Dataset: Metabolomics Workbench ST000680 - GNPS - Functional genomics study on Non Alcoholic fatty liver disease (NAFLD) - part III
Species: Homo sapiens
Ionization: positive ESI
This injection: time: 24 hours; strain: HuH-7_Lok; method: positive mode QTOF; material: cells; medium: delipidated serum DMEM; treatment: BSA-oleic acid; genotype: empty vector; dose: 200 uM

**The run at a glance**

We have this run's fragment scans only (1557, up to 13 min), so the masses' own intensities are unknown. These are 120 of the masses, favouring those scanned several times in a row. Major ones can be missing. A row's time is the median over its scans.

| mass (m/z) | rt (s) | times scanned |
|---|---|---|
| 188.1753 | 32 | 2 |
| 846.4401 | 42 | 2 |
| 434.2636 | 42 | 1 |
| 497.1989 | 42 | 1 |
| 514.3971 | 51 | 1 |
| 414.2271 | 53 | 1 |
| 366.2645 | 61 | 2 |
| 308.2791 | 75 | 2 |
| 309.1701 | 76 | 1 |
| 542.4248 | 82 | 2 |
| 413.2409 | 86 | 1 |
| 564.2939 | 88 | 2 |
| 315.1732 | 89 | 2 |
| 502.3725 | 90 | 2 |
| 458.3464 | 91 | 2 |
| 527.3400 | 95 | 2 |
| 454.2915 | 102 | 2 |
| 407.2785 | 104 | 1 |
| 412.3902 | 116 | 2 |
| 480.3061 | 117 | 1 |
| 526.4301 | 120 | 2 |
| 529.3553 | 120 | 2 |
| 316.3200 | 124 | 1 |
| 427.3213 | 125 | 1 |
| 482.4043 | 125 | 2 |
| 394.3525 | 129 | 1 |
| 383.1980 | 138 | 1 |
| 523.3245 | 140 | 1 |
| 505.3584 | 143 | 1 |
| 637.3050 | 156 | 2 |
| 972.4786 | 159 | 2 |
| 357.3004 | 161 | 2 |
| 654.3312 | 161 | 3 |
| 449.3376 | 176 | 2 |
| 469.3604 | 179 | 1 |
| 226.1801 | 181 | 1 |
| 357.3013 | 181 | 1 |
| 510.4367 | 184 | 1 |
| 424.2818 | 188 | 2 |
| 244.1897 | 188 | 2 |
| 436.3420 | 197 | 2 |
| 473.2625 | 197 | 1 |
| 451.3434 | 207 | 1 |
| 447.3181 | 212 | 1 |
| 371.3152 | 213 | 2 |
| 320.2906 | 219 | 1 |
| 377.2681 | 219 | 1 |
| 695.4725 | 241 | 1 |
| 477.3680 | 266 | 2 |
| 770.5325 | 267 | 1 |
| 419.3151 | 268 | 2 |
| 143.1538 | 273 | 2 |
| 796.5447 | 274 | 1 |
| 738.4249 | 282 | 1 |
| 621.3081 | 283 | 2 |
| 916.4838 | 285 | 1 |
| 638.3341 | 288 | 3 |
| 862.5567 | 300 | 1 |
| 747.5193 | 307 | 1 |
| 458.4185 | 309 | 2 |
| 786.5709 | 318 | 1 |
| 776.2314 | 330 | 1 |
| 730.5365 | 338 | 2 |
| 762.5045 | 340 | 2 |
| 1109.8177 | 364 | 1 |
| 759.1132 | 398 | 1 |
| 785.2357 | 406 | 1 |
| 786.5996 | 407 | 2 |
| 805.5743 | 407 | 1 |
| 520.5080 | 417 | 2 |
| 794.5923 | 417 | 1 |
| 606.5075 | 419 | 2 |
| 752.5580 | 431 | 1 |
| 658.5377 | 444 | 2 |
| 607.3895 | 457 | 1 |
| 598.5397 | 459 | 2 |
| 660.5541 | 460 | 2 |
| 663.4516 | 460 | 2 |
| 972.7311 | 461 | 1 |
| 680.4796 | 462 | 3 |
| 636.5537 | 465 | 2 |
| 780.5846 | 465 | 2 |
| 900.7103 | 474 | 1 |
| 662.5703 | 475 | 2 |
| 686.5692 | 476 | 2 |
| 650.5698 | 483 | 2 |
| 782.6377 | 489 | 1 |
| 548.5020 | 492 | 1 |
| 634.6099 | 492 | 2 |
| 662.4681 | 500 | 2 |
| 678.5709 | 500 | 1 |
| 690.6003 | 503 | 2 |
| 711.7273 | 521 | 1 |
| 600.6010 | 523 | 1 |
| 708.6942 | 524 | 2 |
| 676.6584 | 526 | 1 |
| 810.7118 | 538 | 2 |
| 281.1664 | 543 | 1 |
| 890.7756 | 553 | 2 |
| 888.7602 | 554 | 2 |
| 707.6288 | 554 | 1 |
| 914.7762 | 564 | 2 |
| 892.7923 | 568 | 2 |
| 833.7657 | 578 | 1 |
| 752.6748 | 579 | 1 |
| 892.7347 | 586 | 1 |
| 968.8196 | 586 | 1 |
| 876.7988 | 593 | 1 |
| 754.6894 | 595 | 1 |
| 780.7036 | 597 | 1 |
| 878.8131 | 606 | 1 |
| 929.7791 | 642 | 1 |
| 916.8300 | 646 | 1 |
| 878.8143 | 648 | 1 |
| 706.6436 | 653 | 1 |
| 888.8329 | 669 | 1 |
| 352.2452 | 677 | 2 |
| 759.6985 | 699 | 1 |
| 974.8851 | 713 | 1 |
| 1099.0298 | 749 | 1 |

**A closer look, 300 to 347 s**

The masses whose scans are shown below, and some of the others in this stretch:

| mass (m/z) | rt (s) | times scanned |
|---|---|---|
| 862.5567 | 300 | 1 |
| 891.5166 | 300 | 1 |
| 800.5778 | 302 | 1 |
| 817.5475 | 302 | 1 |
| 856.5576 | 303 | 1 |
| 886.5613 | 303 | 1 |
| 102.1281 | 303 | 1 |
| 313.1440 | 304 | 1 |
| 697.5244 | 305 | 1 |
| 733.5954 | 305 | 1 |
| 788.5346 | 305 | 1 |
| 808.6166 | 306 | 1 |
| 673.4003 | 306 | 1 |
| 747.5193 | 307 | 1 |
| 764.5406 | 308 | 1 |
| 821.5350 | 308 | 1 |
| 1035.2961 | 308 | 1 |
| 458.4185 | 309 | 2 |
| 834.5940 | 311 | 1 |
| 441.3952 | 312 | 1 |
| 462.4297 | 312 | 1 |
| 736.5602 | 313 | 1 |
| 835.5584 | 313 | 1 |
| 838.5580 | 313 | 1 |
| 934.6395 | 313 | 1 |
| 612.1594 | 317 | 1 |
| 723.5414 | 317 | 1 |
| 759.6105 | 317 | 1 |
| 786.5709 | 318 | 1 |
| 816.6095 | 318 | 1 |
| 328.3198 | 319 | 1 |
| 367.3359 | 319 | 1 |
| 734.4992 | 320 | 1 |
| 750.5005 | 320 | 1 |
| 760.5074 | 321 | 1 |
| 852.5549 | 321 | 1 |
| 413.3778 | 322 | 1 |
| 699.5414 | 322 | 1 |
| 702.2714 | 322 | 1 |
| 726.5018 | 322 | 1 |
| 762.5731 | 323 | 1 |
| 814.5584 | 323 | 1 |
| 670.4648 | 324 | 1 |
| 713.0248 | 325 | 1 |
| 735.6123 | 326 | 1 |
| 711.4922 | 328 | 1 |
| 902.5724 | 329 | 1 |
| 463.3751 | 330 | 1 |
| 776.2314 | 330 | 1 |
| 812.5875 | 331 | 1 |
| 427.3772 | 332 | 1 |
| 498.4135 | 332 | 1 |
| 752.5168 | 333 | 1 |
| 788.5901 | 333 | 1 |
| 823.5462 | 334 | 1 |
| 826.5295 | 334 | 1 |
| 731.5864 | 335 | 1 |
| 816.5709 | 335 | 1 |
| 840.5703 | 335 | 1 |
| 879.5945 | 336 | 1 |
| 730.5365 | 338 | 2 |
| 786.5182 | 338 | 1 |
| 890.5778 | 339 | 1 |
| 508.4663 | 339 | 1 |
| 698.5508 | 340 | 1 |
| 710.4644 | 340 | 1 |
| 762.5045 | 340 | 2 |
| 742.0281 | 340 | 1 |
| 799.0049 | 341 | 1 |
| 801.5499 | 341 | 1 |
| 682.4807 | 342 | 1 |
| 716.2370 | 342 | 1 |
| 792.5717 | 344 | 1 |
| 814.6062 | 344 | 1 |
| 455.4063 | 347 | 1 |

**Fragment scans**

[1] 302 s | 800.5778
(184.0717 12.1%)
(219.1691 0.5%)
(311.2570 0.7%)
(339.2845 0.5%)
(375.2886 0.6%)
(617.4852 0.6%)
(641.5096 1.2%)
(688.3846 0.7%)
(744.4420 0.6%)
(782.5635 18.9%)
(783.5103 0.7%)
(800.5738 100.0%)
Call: Ion formula probably C44H83NO9P+. This scan alone may not settle the call.

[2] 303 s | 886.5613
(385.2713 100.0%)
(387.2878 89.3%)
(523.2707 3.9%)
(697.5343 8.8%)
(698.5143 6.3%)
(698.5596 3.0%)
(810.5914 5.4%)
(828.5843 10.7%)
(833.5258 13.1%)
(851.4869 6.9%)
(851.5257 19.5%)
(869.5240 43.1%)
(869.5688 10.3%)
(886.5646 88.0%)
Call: C50H81NO10P+; most likely C50H77O10P as [M+NH4]+. No structure assigned. (p = 0.95). Class: Glycerophospholipids.
Peaks: m/z 387.2878 C25H39O3+; m/z 851.5257 C50H76O9P+ (H2O + NH3 lost); m/z 886.5646 C50H81NO10P+ precursor

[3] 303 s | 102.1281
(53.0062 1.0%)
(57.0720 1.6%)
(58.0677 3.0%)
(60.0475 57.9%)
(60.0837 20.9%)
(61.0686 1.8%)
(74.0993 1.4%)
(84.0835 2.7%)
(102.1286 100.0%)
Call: Ion formula probably C6H16N+.

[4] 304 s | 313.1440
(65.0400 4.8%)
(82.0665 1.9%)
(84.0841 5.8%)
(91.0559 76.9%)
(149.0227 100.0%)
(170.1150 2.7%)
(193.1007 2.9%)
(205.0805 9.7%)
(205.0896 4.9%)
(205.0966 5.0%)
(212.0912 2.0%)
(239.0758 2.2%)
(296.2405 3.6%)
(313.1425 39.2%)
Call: Likely Benzyl butyl phthalate, CCCCOC(=O)c1ccccc1C(=O)OCc1ccccc1 or a close isomer (C19H20O4, [M+H]+). This scan alone may not settle the call. (p = 0.75).
Peaks: m/z 149.0227 C8H5O3+ (C11H16O lost); m/z 313.1425 C19H21O4+ precursor

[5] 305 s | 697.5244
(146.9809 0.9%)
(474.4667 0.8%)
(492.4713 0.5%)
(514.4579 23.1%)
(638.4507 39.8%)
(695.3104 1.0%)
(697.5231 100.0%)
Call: [M+Na]+ of SM 32:1;O2, C37H75N2O6P. (p = 0.96).
Peaks: m/z 514.4579 C32H61NNaO2+ (C5H14NO4P lost); m/z 638.4507 C34H66NNaO6P+ (C3H9N lost); m/z 697.5231 C37H75N2NaO6P+ precursor

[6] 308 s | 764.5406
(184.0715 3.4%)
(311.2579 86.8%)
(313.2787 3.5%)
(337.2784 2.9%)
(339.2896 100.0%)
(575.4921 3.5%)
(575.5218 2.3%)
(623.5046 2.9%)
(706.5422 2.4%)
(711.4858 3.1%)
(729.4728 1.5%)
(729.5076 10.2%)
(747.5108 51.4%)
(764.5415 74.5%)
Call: Ion formula probably C40H79NO10P+.
Peaks: m/z 311.2579 C19H35O3+; m/z 339.2896 C21H39O3+; m/z 729.5076 C40H74O9P+ (H2O + NH3 lost); m/z 764.5415 C40H79NO10P+ precursor

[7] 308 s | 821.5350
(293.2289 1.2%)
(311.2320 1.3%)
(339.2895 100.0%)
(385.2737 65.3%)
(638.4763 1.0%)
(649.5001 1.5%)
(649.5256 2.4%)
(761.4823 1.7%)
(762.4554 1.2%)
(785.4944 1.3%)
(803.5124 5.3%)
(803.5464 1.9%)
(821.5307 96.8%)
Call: Ion formula probably C46H78O10P+.
Peaks: m/z 339.2895 C21H39O3+; m/z 385.2737 C25H37O3+; m/z 821.5307 C46H78O10P+ precursor

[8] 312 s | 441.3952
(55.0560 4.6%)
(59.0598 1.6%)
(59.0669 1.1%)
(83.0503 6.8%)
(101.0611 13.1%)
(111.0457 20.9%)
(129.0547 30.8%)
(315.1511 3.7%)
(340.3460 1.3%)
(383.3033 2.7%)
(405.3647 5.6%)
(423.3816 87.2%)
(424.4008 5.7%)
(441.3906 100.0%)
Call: Candidate ion formulas, none certain: C27H53O4+, score 0.64. Top candidate: [M+H]+ of C27H52O4. If C27H53O4+: fragment formulas: 423.3816 C27H51O3+, 129.0547 C6H9O3+. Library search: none.

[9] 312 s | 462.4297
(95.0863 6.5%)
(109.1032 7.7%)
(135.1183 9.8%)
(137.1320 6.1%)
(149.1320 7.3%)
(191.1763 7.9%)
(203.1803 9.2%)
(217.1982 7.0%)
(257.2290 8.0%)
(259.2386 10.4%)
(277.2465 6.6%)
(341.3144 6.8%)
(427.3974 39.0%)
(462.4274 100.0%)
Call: Ion formula probably C30H56NO2+.

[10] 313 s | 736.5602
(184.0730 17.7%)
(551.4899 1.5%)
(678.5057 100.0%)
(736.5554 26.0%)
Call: Ion formula probably C44H71N7NaO+. This scan alone may not settle the call. (p = 0.79).
Peaks: m/z 678.5057 C42H65N5NaO+ (C2H6N2 lost); m/z 736.5554 C44H71N7NaO+ precursor

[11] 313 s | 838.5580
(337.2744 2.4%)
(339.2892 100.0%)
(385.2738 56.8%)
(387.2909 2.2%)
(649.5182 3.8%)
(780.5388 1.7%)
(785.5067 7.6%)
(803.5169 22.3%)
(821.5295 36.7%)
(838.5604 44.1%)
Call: Ion formula probably C46H81NO10P+.
Peaks: m/z 339.2892 C21H39O3+; m/z 385.2738 C25H37O3+; m/z 785.5067 C46H74O8P+ (2 H2O + NH3 lost); m/z 803.5169 C46H76O9P+ (H2O + NH3 lost); m/z 821.5295 C46H78O10P+ (NH3 lost); m/z 838.5604 C46H81NO10P+ precursor

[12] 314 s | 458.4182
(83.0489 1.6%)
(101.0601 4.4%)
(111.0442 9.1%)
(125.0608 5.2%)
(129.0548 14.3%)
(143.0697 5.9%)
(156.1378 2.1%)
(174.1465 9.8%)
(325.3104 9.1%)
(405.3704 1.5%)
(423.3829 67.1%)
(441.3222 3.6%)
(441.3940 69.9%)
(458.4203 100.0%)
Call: Ion formula probably C27H56NO4+. (p = 0.87).
Peaks: m/z 101.0601 C5H9O2+; m/z 111.0442 C6H7O2+; m/z 129.0548 C6H9O3+; m/z 143.0697 C7H11O3+; m/z 325.3104 C21H41O2+ (C6H15NO2 lost); m/z 423.3829 C27H51O3+ (H2O + NH3 lost); m/z 441.3940 C27H53O4+ (NH3 lost); m/z 458.4203 C27H56NO4+ precursor

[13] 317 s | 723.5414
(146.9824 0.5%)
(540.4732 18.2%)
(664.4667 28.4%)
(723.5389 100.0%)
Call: A weak lead: SM 34:2;O2, C39H77N2O6P, [M+Na]+. (p = 0.55).
Peaks: m/z 540.4732 C34H63NNaO2+ (C5H14NO4P lost); m/z 664.4667 C36H68NNaO6P+ (C3H9N lost); m/z 723.5389 C39H77N2NaO6P+ precursor

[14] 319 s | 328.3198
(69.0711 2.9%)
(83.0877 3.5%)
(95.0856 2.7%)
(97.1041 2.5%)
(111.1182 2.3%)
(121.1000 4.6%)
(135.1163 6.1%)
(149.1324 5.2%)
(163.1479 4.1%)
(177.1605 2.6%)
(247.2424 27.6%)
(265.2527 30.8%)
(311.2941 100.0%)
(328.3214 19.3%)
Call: Likely the lipid FA 18:1 ethyl ester (C20H38O2, [M+NH4]+). (p = 0.72).
Peaks: m/z 135.1163 C10H15+; m/z 149.1324 C11H17+; m/z 163.1479 C12H19+; m/z 247.2424 C18H31+; m/z 265.2527 C18H33O+; m/z 311.2941 C20H39O2+ (NH3 lost); m/z 328.3214 C20H42NO2+ precursor

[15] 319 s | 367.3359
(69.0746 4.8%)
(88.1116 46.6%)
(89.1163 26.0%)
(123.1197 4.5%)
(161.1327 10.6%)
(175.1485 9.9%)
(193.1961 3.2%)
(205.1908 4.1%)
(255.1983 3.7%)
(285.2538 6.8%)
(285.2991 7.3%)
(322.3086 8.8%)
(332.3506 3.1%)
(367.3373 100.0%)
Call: Low-mass fragments fit 161.1327 C12H17+, 88.1116 C5H14N+. No confident formula. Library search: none.

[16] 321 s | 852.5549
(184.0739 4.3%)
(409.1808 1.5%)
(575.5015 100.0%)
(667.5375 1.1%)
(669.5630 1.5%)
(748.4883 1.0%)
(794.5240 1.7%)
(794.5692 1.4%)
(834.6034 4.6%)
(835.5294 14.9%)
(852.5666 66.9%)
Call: Fragments are those of a phosphatidylinositol. Mass fits PI 34:2, C43H79O13P, as [M+NH4]+.
Peaks: m/z 575.5015 C37H67O4+; m/z 835.5294 C43H80O13P+ (NH3 lost); m/z 852.5666 C43H83NO13P+ precursor

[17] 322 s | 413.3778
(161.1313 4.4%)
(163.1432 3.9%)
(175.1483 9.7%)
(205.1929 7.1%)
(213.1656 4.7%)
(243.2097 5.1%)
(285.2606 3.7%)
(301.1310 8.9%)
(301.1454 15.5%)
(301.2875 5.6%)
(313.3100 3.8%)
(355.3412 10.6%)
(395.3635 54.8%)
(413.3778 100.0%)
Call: The ion is C29H49O+.

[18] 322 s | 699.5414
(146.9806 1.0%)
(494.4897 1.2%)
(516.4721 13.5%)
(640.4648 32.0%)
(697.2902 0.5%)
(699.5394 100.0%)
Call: C37H77N2NaO6P+; most likely C37H77N2O6P as [M+Na]+. No structure assigned. (p = 0.96).
Peaks: m/z 640.4648 C34H68NNaO6P+ (C3H9N lost); m/z 699.5394 C37H77N2NaO6P+ precursor

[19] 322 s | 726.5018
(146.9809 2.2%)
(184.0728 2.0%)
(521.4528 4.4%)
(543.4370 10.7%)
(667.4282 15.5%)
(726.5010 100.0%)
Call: [M+Na]+ of PC 30:1, C38H74NO8P. (p = 0.98).
Peaks: m/z 146.9809 C2H5NaO4P+; m/z 667.4282 C35H65NaO8P+ (C3H9N lost); m/z 726.5010 C38H74NNaO8P+ precursor

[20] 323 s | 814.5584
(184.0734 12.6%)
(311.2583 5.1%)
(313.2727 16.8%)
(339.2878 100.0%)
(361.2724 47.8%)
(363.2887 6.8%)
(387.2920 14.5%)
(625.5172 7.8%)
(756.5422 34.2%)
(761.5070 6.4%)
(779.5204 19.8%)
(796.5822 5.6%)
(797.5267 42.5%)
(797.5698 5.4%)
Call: C44H81NO10P+; most likely C44H77O10P as [M+NH4]+. No structure assigned. (p = 0.97). Class: Glycerophospholipids.
Peaks: m/z 184.0734 C5H15NO4P+; m/z 311.2583 C19H35O3+; m/z 313.2727 C19H37O3+; m/z 339.2878 C21H39O3+; m/z 361.2724 C23H37O3+; m/z 363.2887 C23H39O3+; m/z 387.2920 C28H37N+•; m/z 761.5070 C44H74O8P+ (2 H2O + NH3 lost); m/z 779.5204 C44H76O9P+ (H2O + NH3 lost)

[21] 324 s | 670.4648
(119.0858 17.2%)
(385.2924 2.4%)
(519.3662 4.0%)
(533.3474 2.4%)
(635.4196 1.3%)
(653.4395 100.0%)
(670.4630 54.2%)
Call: C40H64NO7+; most likely C40H60O7 as [M+NH4]+. No structure assigned. (p = 0.79).
Peaks: m/z 119.0858 C9H11+; m/z 653.4395 C40H61O7+ (NH3 lost); m/z 670.4630 C40H64NO7+ precursor

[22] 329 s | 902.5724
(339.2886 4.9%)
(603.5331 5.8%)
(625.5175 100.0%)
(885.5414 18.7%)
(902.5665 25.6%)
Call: C47H85NO13P+; most likely C47H81O13P as [M+NH4]+. No structure assigned. (p = 1.00). Class: Glycerophospholipids.
Peaks: m/z 339.2886 C21H39O3+; m/z 603.5331 C39H71O4+; m/z 902.5665 C47H85NO13P+ precursor

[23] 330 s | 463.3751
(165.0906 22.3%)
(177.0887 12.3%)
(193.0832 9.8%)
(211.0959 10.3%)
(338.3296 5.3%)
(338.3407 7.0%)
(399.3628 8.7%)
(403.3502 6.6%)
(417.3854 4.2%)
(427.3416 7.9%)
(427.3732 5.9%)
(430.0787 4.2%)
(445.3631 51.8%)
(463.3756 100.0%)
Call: The ion is C29H51O4+. This scan alone may not settle the call.

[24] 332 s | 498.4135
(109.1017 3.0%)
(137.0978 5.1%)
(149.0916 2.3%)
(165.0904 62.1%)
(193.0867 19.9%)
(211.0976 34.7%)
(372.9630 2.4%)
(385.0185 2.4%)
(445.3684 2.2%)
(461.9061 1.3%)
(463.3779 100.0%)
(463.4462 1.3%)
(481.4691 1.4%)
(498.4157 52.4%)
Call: C29H56NO5+; most likely C29H52O5 as [M+NH4]+. No structure assigned. (p = 0.98).
Peaks: m/z 165.0904 C10H13O2+; m/z 193.0867 C11H13O3+; m/z 211.0976 C11H15O4+; m/z 463.3779 C29H51O4+ (H2O + NH3 lost); m/z 498.4157 C29H56NO5+ precursor

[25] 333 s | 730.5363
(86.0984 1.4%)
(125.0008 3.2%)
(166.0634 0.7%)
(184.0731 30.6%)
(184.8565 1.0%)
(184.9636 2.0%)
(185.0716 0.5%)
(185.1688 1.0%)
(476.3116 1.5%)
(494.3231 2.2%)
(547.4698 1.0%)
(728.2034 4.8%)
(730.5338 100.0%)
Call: Level 3: PC 32:2 | C40H76NO8P | [M+H]+. Sum composition; the individual chains are not resolved.
Peaks: m/z 184.0731 C5H15NO4P+; m/z 476.3116 C24H47NO6P+; m/z 494.3231 C24H49NO7P+; m/z 730.5338 C40H77NO8P+ precursor

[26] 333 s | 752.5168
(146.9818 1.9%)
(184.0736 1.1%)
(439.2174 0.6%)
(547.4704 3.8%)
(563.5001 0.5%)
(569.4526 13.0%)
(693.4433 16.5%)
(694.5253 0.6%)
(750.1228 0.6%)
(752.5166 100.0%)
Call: Appears at about the same time as scan 25, and the two masses fit one molecule, C40H76NO8P, as [M+H]+ there and [M+Na]+ here. The ion is then C40H76NNaO8P+.
Peaks: m/z 146.9818 C2H5NaO4P+; m/z 693.4433 C37H67NaO8P+ (C3H9N lost); m/z 752.5166 C40H76NNaO8P+ precursor

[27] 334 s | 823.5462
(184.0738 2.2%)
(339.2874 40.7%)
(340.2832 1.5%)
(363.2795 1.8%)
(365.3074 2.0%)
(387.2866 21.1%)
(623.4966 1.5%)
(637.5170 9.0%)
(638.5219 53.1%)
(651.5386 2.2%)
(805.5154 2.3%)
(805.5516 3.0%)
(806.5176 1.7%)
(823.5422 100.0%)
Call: The ion is C46H80O10P+. (p = 0.96). Class: Glycerophospholipids.
Peaks: m/z 339.2874 C21H39O3+; m/z 387.2866 C25H39O3+; m/z 823.5422 C46H80O10P+ precursor

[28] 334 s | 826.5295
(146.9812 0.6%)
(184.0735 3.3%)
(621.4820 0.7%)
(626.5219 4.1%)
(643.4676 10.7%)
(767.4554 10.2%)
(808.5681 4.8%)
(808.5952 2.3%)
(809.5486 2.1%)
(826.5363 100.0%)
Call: C46H78NNaO8P+; most likely C46H78NO8P as [M+Na]+. No structure assigned.

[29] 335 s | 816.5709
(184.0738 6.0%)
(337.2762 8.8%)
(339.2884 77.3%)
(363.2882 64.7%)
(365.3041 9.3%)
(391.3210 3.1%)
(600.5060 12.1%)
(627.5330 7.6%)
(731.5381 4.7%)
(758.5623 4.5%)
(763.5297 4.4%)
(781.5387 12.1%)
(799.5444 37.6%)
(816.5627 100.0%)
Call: Losses from the precursor: NH3 to 799.5444, H2O + NH3 to 781.5387. No confident formula. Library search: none.

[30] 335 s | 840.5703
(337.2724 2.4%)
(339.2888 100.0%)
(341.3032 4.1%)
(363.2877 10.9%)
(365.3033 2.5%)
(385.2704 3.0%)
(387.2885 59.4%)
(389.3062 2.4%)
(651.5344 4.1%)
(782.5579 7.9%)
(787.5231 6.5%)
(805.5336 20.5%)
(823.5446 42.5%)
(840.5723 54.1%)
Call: C46H83NO10P+; most likely C46H79O10P as [M+NH4]+. No structure assigned. (p = 0.99). Class: Glycerophospholipids.
Peaks: m/z 339.2888 C21H39O3+; m/z 341.3032 C21H41O3+; m/z 363.2877 C23H39O3+; m/z 387.2885 C25H39O3+; m/z 787.5231 C46H76O8P+ (2 H2O + NH3 lost); m/z 805.5336 C46H78O9P+ (H2O + NH3 lost); m/z 823.5446 C46H80O10P+ (NH3 lost); m/z 840.5723 C46H83NO10P+ precursor

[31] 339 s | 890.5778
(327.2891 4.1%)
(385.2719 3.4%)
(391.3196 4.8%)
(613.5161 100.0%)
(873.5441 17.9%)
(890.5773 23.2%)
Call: Lipid: PI 37:4 (C46H81O13P, [M+NH4]+). Only the total of carbons and double bonds is known.
Peaks: m/z 327.2891 C20H39O3+; m/z 391.3196 C25H43O3+; m/z 613.5161 C40H69O4+; m/z 873.5441 C46H82O13P+ (NH3 lost); m/z 890.5773 C46H85NO13P+ precursor

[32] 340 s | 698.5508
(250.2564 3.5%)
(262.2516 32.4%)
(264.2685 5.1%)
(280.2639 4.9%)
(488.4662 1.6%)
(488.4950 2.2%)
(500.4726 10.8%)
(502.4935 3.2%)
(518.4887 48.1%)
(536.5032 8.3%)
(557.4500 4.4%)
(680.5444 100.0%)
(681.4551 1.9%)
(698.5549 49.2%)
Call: A weak lead: HexCer 34:2;O2, C40H75NO8, [M+H]+. (p = 0.52).
Peaks: m/z 262.2516 C18H32N+; m/z 264.2685 C18H34N+; m/z 280.2639 C18H34NO+; m/z 536.5032 C34H66NO3+ (C6H10O5 lost); m/z 680.5444 C40H74NO7+ (H2O lost); m/z 698.5549 C40H76NO8+ precursor

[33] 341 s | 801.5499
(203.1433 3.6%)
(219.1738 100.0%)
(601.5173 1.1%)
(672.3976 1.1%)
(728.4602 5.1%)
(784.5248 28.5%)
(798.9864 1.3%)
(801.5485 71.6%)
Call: Tentatively Irganox 3114, CC(C)(C)c1cc(Cn2c(=O)n(Cc3cc(C(C)(C)C)c(O)c(C(C)(C)C)c3)c(=O)n(Cc3cc(C(C)(C)C)c(O)c(C(C)(C)C)c3)c2=O)cc(C(C)(C)C)c1O (C48H69N3O6, [M+NH4]+). (p = 0.66). Class: Benzene and substituted derivatives.
Peaks: m/z 219.1738 C15H23O+; m/z 728.4602 C44H62N3O6+ (C4H11N lost); m/z 784.5248 C48H70N3O6+ (NH3 lost); m/z 801.5485 C48H73N4O6+ precursor
Ranked candidates for C48H69N3O6 [M+NH4]+: 66% Irganox 3114, CC(C)(C)c1cc(Cn2c(=O)n(Cc3cc(C(C)(C)C)c(O)c(C(C)(C)C)c3)c(=O)n(Cc3cc(C(C)(C)C)c(O)c(C(C)(C)C)c3)c2=O)cc(C(C)(C)C)c1O; 34% not listed

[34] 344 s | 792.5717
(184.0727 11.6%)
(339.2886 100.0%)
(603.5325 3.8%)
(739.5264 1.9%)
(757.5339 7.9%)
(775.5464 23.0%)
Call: C42H83NO10P+; most likely C42H79O10P as [M+NH4]+. No structure assigned. (p = 0.97). Class: Glycerophospholipids.
Peaks: m/z 184.0727 C5H15NO4P+; m/z 339.2886 C21H39O3+; m/z 757.5339 C42H78O9P+ (H2O + NH3 lost); m/z 775.5464 C42H80O10P+ (NH3 lost)

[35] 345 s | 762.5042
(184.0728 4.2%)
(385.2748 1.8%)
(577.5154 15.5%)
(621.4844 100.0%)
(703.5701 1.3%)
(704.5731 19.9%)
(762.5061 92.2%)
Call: PE 38:7, C43H72NO8P, [M+H]+; phosphatidylethanolamine by its class-specific fragments.
Peaks: m/z 577.5154 C37H69O4+ (C6H4NO4P lost); m/z 762.5061 C43H73NO8P+ precursor

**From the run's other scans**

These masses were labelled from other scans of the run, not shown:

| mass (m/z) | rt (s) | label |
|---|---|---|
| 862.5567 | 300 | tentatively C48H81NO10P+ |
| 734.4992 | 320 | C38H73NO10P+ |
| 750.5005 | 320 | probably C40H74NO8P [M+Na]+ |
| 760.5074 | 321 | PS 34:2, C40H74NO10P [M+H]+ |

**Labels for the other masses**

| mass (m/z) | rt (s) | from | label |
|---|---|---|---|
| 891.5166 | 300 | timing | probably [M+Na]+ of the molecule that gives 886.5613 (C50H77O10P) |
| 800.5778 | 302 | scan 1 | tentatively C44H83NO9P+ |
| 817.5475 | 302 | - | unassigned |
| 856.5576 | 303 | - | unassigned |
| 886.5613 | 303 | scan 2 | probably C50H77O10P [M+NH4]+ |
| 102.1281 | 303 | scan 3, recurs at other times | tentatively C6H16N+ (perhaps background, or a peak's tail) |
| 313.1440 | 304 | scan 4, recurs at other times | likely Benzyl butyl phthalate or an isomer, C19H20O4 [M+H]+, usually a lab contaminant (perhaps background, or a peak's tail) |
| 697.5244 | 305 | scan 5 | SM 32:1;O2, C37H75N2O6P [M+Na]+ |
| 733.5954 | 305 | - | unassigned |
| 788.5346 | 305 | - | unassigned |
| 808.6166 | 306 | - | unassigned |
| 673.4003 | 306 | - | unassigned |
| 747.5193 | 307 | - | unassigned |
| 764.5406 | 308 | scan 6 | tentatively C40H79NO10P+ |
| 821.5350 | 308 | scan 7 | tentatively C46H78O10P+ |
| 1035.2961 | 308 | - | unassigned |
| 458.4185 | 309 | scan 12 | tentatively C27H56NO4+ |
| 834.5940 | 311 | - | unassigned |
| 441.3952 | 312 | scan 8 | unassigned |
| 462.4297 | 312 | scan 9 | tentatively C30H56NO2+ |
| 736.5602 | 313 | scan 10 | tentatively C44H71N7NaO+ |
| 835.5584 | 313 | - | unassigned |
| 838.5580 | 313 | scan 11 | tentatively C46H81NO10P+ |
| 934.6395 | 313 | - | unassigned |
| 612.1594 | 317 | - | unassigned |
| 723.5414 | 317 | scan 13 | tentatively SM 34:2;O2, C39H77N2O6P [M+Na]+ |
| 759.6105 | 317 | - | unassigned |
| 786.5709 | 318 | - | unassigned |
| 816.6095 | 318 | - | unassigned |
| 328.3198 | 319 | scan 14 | likely FA 18:1 ethyl ester, C20H38O2 [M+NH4]+ |
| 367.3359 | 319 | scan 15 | unassigned |
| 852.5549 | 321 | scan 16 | PI 34:2, C43H79O13P [M+NH4]+ |
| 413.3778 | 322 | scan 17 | probably C29H49O+ |
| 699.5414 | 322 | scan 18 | probably C37H77N2O6P [M+Na]+ |
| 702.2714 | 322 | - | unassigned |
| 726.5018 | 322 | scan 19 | PC 30:1, C38H74NO8P [M+Na]+ |
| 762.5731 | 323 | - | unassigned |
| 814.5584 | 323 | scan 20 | probably C44H77O10P [M+NH4]+ |
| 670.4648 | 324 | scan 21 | probably C40H60O7 [M+NH4]+ |
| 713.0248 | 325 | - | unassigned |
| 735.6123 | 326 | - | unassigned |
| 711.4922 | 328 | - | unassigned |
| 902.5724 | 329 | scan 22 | probably C47H81O13P [M+NH4]+ |
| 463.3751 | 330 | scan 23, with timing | probably [M+H-H2O]+ of the molecule that gives 498.4135 (C29H52O5) |
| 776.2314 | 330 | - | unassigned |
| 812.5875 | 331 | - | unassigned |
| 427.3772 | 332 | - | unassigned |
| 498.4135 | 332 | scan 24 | probably C29H52O5 [M+NH4]+ |
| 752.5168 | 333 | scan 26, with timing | probably [M+Na]+ of the molecule that gives 730.5365 (PC 32:2) |
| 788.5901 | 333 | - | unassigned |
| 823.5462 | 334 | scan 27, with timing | probably [M+H]+ of the molecule that gives 840.5703 (C46H79O10P) |
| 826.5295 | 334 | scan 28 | probably C46H78NO8P [M+Na]+ |
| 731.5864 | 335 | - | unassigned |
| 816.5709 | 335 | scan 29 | unassigned |
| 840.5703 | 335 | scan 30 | probably C46H79O10P [M+NH4]+ |
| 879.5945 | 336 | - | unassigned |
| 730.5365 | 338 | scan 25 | PC 32:2, C40H76NO8P [M+H]+ |
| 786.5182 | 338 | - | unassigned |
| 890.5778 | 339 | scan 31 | PI 37:4, C46H81O13P [M+NH4]+ |
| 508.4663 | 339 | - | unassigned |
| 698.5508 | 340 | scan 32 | tentatively HexCer 34:2;O2, C40H75NO8 [M+H]+ |
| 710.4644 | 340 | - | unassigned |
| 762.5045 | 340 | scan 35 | PE 38:7, C43H72NO8P [M+H]+ |
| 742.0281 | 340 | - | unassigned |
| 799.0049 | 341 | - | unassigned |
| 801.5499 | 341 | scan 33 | tentatively Irganox 3114, C48H69N3O6 [M+NH4]+, usually a lab contaminant |
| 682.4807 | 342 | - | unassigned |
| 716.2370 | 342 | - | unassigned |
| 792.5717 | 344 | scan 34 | probably C42H79O10P [M+NH4]+ |
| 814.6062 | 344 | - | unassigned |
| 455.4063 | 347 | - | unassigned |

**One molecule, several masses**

- At 303 s, 2 masses probably come from one molecule, C50H77O10P: 886.5613 [M+NH4]+ and 891.5166 [M+Na]+.
- At 332 s, 2 masses probably come from one molecule, C29H52O5: 498.4135 [M+NH4]+ and 463.3751 [M+H-H2O]+.
- At 335 s, 2 masses probably come from one molecule, C46H79O10P: 840.5703 [M+NH4]+ and 823.5462 [M+H]+.
- At 338 s, 2 masses probably come from one molecule, PC 32:2 (C40H76NO8P): 730.5365 [M+H]+ and 752.5168 [M+Na]+.